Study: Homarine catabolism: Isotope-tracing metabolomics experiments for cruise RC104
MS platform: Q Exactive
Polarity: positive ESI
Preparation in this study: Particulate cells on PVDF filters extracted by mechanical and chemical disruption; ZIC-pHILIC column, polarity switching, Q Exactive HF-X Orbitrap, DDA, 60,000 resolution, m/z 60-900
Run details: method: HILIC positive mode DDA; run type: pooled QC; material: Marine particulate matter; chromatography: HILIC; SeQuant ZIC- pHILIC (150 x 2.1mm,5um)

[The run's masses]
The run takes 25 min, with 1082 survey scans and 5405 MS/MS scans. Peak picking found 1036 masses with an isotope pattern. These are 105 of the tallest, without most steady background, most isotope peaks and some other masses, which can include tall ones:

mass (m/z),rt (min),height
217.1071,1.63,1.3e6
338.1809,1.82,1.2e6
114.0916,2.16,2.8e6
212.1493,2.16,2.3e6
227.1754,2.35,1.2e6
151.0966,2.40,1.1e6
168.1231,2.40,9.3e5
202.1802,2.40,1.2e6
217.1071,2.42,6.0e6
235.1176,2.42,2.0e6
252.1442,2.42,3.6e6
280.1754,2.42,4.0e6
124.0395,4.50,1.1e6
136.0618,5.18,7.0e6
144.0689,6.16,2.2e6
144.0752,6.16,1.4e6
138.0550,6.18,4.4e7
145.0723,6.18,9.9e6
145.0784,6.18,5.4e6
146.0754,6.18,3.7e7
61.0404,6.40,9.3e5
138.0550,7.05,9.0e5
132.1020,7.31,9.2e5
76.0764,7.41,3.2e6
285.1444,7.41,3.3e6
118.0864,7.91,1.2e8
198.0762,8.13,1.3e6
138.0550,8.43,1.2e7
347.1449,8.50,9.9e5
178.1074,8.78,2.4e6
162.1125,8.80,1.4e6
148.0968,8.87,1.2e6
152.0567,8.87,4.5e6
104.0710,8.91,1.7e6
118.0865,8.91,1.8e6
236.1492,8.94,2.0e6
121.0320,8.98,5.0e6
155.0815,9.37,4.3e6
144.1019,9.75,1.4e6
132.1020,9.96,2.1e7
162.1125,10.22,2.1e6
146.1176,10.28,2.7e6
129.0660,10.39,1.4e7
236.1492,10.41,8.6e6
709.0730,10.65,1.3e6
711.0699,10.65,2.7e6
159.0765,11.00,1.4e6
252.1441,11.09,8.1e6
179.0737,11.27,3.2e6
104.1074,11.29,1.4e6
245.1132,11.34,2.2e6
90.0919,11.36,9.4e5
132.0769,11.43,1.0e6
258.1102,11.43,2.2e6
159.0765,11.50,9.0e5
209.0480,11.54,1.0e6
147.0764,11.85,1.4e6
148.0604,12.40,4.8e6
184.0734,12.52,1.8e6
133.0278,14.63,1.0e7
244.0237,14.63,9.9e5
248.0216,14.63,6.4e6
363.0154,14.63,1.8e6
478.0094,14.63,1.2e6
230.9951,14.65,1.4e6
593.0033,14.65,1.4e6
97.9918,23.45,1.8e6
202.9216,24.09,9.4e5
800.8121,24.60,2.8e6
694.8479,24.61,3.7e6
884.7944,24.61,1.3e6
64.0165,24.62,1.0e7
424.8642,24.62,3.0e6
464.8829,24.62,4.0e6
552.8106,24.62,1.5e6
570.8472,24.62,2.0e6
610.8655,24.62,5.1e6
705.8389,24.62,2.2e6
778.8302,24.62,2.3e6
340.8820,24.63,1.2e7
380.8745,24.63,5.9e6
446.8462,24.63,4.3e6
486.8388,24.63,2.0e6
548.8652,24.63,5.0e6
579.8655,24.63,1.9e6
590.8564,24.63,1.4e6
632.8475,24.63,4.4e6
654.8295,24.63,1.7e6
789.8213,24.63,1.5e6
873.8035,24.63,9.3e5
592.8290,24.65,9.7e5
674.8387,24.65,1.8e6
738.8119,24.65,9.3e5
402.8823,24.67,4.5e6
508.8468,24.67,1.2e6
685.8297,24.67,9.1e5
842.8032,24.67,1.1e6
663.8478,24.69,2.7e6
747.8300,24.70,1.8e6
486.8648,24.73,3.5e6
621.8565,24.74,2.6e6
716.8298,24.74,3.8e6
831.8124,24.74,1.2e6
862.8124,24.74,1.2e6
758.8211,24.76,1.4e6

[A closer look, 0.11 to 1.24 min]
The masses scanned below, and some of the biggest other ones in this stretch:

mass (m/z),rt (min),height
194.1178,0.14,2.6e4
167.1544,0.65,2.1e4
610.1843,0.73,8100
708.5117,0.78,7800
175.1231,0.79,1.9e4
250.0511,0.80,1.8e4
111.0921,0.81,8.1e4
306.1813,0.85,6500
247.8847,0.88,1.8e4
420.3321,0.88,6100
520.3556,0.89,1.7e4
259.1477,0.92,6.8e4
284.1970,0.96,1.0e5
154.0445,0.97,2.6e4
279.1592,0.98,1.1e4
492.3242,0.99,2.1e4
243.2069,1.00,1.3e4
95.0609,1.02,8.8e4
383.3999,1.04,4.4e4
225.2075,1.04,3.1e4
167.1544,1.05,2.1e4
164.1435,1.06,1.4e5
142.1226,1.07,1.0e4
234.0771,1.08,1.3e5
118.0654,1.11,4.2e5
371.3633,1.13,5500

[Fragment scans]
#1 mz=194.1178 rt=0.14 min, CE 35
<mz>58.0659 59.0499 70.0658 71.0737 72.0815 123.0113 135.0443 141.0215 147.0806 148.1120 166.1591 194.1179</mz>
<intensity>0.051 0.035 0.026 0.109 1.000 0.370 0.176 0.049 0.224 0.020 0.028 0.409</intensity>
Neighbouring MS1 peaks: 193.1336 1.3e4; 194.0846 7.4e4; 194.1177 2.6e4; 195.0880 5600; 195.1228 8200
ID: Fragments with one fitting formula: 147.0806 C10H11O+, 72.0815 C4H10N+, 58.0659 C3H8N+. The spectrum may be mixed.

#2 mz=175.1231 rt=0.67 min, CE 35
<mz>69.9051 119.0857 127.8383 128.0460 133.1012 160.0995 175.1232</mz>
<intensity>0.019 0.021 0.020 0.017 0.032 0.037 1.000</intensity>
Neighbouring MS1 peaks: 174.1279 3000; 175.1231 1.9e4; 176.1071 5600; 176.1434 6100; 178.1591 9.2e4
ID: Best ion formula, uncertain: C11H15N2+.
Assigned peaks:
119.0857 C9H11+ (C2H4N2 lost)
133.1012 C10H13+ (CH2N2 lost)
160.0995 C10H12N2+•
175.1232 precursor
Candidates for C11H14N2 [M+H]+, with the chance of each:
5% 2-but-1-en-2-yl-6-ethenylpyridin-3-amine, C=Cc1ccc(N)c(C(=C)CC)n1
4% 4,5,6,7-tetramethyl-2H-benzimidazole, Cc1c(C)c(C)c2c(c1C)=NCN=2
3% methyl-(2,4,5-trimethylphenyl)cyanamide, Cc1cc(C)c(N(C)C#N)cc1C
88% none of these

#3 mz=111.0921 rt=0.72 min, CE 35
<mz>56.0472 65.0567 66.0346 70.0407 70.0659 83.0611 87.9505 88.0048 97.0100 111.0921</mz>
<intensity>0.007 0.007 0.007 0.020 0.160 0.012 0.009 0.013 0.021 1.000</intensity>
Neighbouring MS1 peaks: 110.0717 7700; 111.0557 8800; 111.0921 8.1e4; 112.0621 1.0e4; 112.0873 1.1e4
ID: Ion formula C6H11N2+; adduct and structure open. A better scan would help confirm this.
Assigned peaks:
66.0346 C4H4N+ (C2H7N lost)
70.0659 C4H8N+ (C2H3N lost)
83.0611 C4H7N2+ (C2H4 lost)
111.0921 precursor

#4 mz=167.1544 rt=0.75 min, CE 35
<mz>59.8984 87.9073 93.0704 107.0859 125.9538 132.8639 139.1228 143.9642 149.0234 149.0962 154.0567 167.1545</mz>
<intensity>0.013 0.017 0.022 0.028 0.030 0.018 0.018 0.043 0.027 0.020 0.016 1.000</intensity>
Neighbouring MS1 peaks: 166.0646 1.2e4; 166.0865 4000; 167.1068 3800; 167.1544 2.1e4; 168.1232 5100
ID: Ion formula C10H19N2+; adduct and structure open. A better scan would help confirm this.

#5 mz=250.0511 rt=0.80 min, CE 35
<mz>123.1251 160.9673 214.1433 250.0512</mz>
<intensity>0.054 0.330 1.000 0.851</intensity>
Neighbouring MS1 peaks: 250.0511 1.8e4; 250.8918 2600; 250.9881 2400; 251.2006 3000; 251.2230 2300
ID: Ion formula C7H17KNO4S+; adduct and structure open. This ion alone may not settle the call.

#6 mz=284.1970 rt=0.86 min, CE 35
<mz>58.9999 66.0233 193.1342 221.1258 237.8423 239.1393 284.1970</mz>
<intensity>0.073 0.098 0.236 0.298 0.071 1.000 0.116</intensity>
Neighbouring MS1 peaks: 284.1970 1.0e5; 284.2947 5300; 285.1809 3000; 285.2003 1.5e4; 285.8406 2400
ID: Best ion formula, uncertain: C14H26N3O3+.
Assigned peaks:
193.1342 C11H17N2O+ (C3H9NO2 lost)
239.1393 C12H19N2O3+ (C2H7N lost)
284.1970 precursor

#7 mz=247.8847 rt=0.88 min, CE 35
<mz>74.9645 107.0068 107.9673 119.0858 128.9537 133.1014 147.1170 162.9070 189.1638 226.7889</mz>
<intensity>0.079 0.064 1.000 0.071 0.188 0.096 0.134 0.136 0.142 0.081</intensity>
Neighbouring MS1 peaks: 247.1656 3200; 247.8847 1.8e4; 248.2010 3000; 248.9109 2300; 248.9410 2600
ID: Reads as inorganic or metal-containing ion.

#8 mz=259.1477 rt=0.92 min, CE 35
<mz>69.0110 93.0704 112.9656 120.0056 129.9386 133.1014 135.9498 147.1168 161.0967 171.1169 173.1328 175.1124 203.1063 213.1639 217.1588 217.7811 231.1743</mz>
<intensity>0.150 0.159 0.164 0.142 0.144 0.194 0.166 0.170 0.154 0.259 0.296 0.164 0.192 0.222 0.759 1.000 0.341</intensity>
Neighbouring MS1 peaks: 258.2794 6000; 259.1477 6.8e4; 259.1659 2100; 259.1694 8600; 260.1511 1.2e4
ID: Fragments with one fitting formula: 133.1014 C10H13+, 93.0704 C7H9+.

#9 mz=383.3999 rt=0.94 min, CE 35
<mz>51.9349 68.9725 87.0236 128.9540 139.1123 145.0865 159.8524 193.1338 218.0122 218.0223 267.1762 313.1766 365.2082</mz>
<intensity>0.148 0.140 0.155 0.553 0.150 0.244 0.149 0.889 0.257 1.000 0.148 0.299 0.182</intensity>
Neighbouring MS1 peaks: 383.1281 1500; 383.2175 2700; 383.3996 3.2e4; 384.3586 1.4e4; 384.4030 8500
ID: Fragments with one fitting formula: 145.0865 C7H13O3+, 139.1123 C9H15O+.

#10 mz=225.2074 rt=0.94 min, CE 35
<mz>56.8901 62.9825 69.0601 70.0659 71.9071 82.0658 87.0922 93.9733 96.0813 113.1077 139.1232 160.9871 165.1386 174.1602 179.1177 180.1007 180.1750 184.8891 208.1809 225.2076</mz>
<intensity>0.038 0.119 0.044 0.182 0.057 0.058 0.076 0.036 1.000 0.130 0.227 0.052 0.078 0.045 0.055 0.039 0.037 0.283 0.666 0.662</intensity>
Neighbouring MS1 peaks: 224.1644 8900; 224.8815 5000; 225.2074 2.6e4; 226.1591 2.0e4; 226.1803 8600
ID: Likely formula C12H24N4 ([M+H]+, ion C12H25N4+).
Assigned peaks:
70.0659 C4H8N+ (C8H17N3 lost)
82.0658 C5H8N+ (C7H17N3 lost)
87.0922 C4H11N2+ (C8H14N2 lost)
96.0813 C6H10N+ (C6H15N3 lost)
113.1077 C6H13N2+ (C6H12N2 lost)
139.1232 C8H15N2+ (C4H10N2 lost)
165.1386 C10H17N2+ (C2H8N2 lost)
208.1809 C12H22N3+ (NH3 lost)
225.2076 precursor
Candidates for C12H24N4 [M+H]+, with the chance of each:
14% CC1CC2NC(C)NC3NC(C)CC(N1)C23
10% 5,12-dimethyl-1,4,8,11-tetrazacyclotetradeca-4,11-diene, CC1=NCCNCCC(C)=NCCNCC1
4% CC1CC2NC(C)CC3NC(C)CC(N1)N32
72% none of these

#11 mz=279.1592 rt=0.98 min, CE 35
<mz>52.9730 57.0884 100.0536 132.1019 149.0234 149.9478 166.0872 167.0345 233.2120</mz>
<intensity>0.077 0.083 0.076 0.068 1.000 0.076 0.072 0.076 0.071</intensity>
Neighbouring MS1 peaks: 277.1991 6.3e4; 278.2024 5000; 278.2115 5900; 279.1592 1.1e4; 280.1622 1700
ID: Likely formula C16H22O4 ([M+H]+, ion C16H23O4+). Class: Benzene and substituted derivatives.
Assigned peaks:
149.0234 C8H5O3+ (C8H18O lost)
167.0345 C8H7O4+ (C8H16 lost)

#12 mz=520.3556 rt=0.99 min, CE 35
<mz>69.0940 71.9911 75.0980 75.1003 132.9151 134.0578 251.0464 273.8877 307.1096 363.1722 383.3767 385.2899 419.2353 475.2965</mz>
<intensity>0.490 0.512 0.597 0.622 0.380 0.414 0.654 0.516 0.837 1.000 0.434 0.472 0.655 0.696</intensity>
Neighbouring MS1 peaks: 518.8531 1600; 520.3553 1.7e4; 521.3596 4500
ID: Best ion formula, uncertain: C30H51NO4P+. A better scan would help confirm this.

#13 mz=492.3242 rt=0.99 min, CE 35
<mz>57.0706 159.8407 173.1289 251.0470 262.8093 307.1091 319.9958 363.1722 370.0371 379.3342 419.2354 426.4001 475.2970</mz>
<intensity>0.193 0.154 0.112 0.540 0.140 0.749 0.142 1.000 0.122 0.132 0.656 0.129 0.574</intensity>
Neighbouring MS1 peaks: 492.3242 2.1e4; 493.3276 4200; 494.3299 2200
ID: [M+NH4]+ of C28H43O4P; a weak lead is bis(2,4-ditert-butylphenyl) hydrogen phosphate, CC(C)(C)c1ccc(OP(=O)(O)Oc2ccc(C(C)(C)C)cc2C(C)(C)C)c(C(C)(C)C)c1 or something close to it. Class: Organic phosphoric acids and derivatives.
Assigned peaks:
57.0706 C4H9+
251.0470 C12H12O4P+
363.1722 C20H28O4P+ (C8H19N lost)
419.2354 C24H36O4P+ (C4H11N lost)
Candidates for C28H43O4P [M+NH4]+, with the chance of each:
37% bis(2,4-ditert-butylphenyl) hydrogen phosphate, CC(C)(C)c1ccc(OP(=O)(O)Oc2ccc(C(C)(C)C)cc2C(C)(C)C)c(C(C)(C)C)c1
4% bis(2,6-ditert-butylphenyl) hydrogen phosphate, CC(C)(C)c1cccc(C(C)(C)C)c1OP(=O)(O)Oc1c(C(C)(C)C)cccc1C(C)(C)C
3% bis(3,5-ditert-butylphenyl) hydrogen phosphate, CC(C)(C)c1cc(OP(=O)(O)Oc2cc(C(C)(C)C)cc(C(C)(C)C)c2)cc(C(C)(C)C)c1
56% none of these

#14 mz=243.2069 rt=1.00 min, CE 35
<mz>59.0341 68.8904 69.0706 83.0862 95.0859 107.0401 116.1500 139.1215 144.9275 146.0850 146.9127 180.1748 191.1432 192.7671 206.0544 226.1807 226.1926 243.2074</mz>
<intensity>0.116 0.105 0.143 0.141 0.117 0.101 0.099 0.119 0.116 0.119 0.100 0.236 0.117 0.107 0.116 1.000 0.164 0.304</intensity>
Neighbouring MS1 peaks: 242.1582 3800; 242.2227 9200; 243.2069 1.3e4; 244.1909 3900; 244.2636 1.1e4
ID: Best ion formula, uncertain: C13H27N2O2+.
Assigned peaks:
69.0706 C5H9+ (C8H18N2O2 lost)
83.0862 C6H11+ (C7H16N2O2 lost)
95.0859 C7H11+ (C6H16N2O2 lost)
180.1748 C12H22N+ (CH5NO2 lost)
226.1807 C13H24NO2+ (NH3 lost)
243.2074 precursor

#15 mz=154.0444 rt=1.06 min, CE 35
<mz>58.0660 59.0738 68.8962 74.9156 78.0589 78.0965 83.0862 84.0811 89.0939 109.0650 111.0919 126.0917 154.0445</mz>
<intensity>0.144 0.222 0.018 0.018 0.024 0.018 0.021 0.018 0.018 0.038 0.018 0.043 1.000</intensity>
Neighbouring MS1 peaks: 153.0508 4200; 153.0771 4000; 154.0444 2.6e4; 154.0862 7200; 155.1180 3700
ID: Fragments with one fitting formula: 109.0650 C7H9O+.

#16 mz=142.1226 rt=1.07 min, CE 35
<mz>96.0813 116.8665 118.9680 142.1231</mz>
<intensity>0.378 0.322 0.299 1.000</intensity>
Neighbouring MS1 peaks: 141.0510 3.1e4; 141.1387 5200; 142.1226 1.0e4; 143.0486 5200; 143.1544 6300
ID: Likely formula C8H15NO ([M+H]+, ion C8H16NO+). The spectrum may be mixed.

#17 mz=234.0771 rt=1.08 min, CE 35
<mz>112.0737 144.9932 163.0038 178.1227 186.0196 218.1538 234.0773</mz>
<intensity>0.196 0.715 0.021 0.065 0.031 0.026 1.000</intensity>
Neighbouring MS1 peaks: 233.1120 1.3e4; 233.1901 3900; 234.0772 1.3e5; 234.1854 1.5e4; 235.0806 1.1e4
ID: Tentatively C[N+](C)(CCO)CCCS(=O)(=O)[O-] (C7H17NO4S, [M+Na]+). Class: Organic sulfonic acids and derivatives.
Assigned peaks:
112.0737 C4H11NNaO+ (C3H6O3S lost)
144.9932 C3H6NaO3S+ (C4H11NO lost)
234.0773 precursor
Candidates for C7H17NO4S [M+Na]+, with the chance of each:
54% C[N+](C)(CCO)CCCS(=O)(=O)[O-]
46% none of these

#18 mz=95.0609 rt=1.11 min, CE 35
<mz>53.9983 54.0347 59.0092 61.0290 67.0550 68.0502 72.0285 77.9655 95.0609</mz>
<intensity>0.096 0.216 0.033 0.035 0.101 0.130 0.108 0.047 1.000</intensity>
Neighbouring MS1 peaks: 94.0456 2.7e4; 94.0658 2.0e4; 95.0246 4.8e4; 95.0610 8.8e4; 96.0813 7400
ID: Precursor loses HCN to 68.0502. Fragments with one fitting formula: 68.0502 C4H6N+, 67.0550 C5H7+.

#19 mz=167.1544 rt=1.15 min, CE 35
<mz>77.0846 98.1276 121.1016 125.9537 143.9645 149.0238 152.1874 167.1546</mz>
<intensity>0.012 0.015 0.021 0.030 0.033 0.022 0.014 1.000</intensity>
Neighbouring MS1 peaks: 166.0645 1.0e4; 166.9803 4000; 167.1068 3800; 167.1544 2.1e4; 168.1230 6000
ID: Best ion formula, uncertain: C10H19N2+. A better scan would help confirm this.

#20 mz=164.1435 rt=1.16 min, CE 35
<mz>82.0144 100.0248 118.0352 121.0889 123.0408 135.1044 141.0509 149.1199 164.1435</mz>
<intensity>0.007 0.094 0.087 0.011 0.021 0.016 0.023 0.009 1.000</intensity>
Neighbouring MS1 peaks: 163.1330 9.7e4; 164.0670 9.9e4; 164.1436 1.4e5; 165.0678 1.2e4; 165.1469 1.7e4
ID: Best ion formula, uncertain: C11H18N+.

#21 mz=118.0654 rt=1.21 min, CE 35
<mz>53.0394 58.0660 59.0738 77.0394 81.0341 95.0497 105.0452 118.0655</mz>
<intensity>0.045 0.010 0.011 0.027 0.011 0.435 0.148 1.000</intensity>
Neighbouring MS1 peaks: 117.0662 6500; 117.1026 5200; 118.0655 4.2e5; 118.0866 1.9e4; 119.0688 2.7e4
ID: Best ion formula, uncertain: C8H8N+.

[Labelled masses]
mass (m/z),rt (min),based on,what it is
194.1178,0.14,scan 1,not assigned
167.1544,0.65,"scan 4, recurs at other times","probably C10H19N2+ (perhaps background, or a peak's tail)"
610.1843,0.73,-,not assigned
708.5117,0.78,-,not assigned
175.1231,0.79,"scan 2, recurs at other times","tentatively C11H15N2+ (perhaps background, or a peak's tail)"
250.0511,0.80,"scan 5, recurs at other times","probably C7H17KNO4S+ (perhaps background, or a peak's tail)"
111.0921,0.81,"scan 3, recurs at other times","probably C6H11N2+ (perhaps background, or a peak's tail)"
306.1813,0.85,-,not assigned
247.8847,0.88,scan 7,probably an inorganic or metal-containing ion
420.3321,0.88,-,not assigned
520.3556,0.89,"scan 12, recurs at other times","tentatively C30H51NO4P+ (perhaps background, or a peak's tail)"
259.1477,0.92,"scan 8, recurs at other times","not assigned (perhaps background, or a peak's tail)"
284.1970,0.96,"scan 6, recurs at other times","tentatively C14H26N3O3+ (perhaps background, or a peak's tail)"
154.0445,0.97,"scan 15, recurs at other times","not assigned (perhaps background, or a peak's tail)"
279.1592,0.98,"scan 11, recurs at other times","probably C16H22O4 [M+H]+ (perhaps background, or a peak's tail)"
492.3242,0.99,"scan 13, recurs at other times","tentatively bis(2,4-ditert-butylphenyl) hydrogen phosphate or an isomer, C28H43O4P [M+NH4]+, usually a lab contaminant (perhaps background, or a peak's tail)"
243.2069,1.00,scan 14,tentatively C13H27N2O2+
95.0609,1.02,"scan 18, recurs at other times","not assigned (perhaps background, or a peak's tail)"
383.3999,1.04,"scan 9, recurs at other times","not assigned (perhaps background, or a peak's tail)"
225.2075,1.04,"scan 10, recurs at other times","probably C12H24N4 [M+H]+ (perhaps background, or a peak's tail)"
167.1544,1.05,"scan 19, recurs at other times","tentatively C10H19N2+ (perhaps background, or a peak's tail)"
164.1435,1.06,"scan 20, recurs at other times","tentatively C11H18N+ (perhaps background, or a peak's tail)"
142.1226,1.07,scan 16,probably C8H15NO [M+H]+ (the spectrum may be mixed)
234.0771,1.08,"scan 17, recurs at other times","tentatively C[N+](C)(CCO)CCCS(=O)(=O)[O-], C7H17NO4S [M+Na]+, usually a lab contaminant (perhaps background, or a peak's tail)"
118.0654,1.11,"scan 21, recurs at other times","tentatively C8H8N+ (perhaps background, or a peak's tail)"
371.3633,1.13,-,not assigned